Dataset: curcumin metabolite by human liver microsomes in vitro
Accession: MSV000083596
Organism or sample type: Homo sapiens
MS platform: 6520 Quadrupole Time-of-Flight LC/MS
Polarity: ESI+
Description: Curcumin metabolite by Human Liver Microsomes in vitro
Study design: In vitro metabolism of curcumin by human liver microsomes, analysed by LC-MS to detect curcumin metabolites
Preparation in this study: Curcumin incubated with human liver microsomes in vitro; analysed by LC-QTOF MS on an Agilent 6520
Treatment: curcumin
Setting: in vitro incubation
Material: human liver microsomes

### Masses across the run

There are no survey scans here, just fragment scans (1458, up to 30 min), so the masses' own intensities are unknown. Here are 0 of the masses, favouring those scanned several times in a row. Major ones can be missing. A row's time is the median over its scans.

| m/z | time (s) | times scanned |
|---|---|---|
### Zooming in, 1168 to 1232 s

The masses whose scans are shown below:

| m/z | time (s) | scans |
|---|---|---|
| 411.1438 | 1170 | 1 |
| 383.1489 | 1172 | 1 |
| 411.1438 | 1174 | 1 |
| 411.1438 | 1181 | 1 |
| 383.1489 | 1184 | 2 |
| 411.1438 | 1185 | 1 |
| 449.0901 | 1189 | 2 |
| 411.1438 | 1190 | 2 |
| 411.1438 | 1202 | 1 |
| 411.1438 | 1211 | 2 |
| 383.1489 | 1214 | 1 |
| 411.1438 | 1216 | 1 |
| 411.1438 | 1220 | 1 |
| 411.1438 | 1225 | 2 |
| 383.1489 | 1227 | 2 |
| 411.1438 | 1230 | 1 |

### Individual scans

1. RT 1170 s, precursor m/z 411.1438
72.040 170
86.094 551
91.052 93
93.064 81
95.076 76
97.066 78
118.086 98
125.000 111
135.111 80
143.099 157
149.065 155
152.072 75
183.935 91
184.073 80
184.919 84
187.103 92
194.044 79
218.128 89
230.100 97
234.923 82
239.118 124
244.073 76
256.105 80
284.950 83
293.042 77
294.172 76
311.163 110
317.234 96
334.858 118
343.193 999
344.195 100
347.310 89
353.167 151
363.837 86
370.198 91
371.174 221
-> Fragments with one fitting formula: 135.111 C5H15N2O2+, 118.086 C5H12NO2+.

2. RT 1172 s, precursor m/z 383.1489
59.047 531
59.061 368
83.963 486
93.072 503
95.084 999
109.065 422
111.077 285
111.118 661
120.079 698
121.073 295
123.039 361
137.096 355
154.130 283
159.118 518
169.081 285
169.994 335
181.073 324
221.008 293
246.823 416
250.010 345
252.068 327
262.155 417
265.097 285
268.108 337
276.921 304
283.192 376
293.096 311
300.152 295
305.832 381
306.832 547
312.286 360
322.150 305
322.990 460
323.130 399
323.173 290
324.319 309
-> Fragments with one fitting formula: 95.084 C7H11+, 59.061 C2H7N2+.

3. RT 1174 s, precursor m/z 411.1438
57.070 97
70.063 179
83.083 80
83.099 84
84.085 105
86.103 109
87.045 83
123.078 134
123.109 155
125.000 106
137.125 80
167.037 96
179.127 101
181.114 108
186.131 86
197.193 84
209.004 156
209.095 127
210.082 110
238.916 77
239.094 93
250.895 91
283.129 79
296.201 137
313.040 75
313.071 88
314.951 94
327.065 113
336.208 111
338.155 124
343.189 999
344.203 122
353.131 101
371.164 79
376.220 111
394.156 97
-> Fragments with one fitting formula: 87.045 C4H7O2+, 57.070 C4H9+.

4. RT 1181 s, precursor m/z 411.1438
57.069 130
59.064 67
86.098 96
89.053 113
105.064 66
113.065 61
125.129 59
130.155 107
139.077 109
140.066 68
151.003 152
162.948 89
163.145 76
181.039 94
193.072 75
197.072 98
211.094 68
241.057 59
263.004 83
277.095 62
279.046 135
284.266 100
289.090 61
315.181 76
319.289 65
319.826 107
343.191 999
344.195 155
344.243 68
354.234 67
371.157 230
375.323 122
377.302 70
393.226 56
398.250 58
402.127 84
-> Best ion formula, uncertain: C23H23O7+. Some main peaks are unassigned, so the spectrum may be mixed.

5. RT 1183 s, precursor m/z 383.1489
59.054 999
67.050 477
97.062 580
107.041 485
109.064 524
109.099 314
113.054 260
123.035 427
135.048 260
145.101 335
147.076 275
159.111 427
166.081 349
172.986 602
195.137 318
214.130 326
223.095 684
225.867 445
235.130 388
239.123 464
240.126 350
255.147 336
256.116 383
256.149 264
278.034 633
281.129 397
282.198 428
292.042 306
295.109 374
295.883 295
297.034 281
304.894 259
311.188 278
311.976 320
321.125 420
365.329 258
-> Fragments with one fitting formula: 147.076 C5H11N2O3+, 145.101 C11H13+.

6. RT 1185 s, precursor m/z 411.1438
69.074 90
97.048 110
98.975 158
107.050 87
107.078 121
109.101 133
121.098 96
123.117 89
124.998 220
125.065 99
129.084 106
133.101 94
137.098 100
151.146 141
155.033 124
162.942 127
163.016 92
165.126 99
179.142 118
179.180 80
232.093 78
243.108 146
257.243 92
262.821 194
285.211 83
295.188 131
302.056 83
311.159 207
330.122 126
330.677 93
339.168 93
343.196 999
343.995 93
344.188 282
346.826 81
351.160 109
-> Fragments with one fitting formula: 133.101 C10H13+, 123.117 C9H15+, 109.101 C8H13+, 107.050 C7H7O+.

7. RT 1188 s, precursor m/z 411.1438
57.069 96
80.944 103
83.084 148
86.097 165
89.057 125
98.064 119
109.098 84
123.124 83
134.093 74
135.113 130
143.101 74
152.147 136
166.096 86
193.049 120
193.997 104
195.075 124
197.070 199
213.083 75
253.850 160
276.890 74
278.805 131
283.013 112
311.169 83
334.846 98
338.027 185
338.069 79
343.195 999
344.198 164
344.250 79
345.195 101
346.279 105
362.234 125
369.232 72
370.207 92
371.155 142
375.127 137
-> Fragments with one fitting formula: 86.097 C5H12N+, 57.069 C4H9+.

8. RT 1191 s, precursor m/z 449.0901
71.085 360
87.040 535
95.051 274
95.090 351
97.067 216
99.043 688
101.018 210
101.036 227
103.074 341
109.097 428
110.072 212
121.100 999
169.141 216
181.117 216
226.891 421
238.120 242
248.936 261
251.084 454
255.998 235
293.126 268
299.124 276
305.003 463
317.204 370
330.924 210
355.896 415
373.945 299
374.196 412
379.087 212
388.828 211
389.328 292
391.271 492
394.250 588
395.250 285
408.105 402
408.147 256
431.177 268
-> Fragments with one fitting formula: 121.100 C9H13+, 71.085 C5H11+.

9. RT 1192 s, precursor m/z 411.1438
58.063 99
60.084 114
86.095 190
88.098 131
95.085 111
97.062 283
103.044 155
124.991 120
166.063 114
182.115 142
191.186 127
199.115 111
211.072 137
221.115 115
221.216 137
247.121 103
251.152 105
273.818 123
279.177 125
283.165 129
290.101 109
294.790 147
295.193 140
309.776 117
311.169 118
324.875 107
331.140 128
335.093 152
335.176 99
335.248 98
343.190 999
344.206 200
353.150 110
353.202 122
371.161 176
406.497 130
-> Fragments with one fitting formula: 95.085 C7H11+, 86.095 C5H12N+.

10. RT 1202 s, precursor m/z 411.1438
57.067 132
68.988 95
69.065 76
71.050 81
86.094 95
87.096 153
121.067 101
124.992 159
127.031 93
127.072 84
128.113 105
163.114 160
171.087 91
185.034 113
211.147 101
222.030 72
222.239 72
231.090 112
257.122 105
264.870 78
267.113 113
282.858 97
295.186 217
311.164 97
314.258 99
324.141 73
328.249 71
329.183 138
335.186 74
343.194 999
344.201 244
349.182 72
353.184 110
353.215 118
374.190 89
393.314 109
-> Fragments with one fitting formula: 171.087 C6H11N4O2+, 71.050 C4H7O+.

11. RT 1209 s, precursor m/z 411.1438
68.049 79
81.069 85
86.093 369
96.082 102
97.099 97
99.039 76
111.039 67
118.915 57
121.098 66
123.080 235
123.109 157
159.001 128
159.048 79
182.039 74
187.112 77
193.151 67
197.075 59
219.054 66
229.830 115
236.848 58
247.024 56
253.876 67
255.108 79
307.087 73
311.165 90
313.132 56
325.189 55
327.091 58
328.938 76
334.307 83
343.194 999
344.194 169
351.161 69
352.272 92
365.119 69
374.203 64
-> Fragments with one fitting formula: 96.082 C6H10N+, 81.069 C6H9+, 68.049 C4H6N+.

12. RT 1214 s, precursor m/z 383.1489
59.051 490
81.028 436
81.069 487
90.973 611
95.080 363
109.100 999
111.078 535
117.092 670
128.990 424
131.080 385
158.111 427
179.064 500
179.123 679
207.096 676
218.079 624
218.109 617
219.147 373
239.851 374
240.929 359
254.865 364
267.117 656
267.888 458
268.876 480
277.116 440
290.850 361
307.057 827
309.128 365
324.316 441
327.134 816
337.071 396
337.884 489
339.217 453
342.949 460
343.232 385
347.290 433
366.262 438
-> Best ion formula, uncertain: C22H23O6+. Some main peaks are unassigned, so the spectrum may be mixed.

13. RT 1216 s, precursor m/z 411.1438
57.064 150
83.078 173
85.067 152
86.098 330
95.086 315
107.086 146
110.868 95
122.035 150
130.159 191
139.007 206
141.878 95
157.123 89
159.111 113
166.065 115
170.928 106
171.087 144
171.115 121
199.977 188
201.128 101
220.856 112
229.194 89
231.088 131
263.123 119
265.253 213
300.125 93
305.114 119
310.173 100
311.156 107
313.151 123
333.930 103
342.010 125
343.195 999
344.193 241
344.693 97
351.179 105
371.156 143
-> Fragments with one fitting formula: 130.159 C8H20N+, 107.086 C8H11+, 95.086 C7H11+.

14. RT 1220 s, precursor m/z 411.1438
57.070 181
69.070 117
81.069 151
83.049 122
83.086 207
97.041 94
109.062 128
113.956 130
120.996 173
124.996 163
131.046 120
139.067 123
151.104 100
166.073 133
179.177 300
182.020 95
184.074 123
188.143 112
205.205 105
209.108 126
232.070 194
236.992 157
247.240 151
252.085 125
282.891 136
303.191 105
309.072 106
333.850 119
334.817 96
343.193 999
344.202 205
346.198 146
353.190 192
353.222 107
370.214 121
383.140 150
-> Best ion formula, uncertain: C23H23O7+. A better scan would help confirm this. Some main peaks are unassigned, so the spectrum may be mixed.

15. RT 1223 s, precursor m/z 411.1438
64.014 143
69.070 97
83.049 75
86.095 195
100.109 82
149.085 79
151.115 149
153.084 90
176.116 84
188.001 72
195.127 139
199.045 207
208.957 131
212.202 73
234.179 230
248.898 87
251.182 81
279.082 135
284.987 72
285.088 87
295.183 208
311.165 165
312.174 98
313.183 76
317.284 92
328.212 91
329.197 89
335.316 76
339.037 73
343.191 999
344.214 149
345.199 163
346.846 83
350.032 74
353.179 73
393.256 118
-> Fragments with one fitting formula: 86.095 C5H12N+, 69.070 C5H9+.

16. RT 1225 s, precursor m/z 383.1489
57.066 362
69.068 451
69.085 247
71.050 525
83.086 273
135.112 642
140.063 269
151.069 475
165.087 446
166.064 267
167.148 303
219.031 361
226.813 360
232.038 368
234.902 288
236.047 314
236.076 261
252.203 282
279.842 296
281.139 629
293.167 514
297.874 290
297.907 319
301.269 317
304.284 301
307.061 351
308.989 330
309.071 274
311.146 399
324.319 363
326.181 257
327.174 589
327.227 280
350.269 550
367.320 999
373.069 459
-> Fragments with one fitting formula: 135.112 C5H15N2O2+, 83.086 C6H11+.

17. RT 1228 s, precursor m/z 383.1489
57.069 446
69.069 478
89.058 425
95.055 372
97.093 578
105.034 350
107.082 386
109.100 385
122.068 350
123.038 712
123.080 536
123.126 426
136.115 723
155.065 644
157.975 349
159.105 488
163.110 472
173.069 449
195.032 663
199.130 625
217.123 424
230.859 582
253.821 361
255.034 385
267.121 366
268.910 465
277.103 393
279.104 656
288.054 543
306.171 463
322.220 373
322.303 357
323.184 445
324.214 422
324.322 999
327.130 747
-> Best ion formula, uncertain: C22H23O6+. Some main peaks are unassigned, so the spectrum may be mixed.

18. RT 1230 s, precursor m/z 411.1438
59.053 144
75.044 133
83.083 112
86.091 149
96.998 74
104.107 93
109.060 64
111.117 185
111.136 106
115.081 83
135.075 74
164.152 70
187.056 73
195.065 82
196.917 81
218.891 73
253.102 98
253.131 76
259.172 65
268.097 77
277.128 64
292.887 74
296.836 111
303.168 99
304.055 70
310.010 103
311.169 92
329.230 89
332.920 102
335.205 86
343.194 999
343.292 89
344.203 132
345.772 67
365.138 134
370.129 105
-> Best ion formula, uncertain: C23H23O7+. Some main peaks are unassigned, so the spectrum may be mixed.

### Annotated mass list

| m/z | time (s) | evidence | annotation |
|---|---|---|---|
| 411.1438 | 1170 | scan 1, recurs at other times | not assigned (perhaps background, or a peak's tail) |
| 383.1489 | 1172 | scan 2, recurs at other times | not assigned (perhaps background, or a peak's tail) |
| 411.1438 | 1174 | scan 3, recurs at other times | not assigned (perhaps background, or a peak's tail) |
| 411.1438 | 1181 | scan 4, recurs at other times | tentatively C23H23O7+ (the spectrum may be mixed) (perhaps background, or a peak's tail) |
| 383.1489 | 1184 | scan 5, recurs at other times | not assigned (perhaps background, or a peak's tail) |
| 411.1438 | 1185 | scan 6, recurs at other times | not assigned (perhaps background, or a peak's tail) |
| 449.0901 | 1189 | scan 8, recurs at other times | not assigned (perhaps background, or a peak's tail) |
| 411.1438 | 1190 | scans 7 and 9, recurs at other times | not assigned (perhaps background, or a peak's tail) |
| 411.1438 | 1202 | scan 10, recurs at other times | not assigned (perhaps background, or a peak's tail) |
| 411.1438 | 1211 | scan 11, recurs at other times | not assigned (perhaps background, or a peak's tail) |
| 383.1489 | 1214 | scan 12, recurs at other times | tentatively C22H23O6+ (the spectrum may be mixed) (perhaps background, or a peak's tail) |
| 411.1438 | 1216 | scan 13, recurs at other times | not assigned (perhaps background, or a peak's tail) |
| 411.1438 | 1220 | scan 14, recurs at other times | tentatively C23H23O7+ (the spectrum may be mixed) (perhaps background, or a peak's tail) |
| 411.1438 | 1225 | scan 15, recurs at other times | not assigned (perhaps background, or a peak's tail) |
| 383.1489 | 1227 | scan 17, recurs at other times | tentatively C22H23O6+ (the spectrum may be mixed) (perhaps background, or a peak's tail) |
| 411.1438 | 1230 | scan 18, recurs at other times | tentatively C23H23O7+ (the spectrum may be mixed) (perhaps background, or a peak's tail) |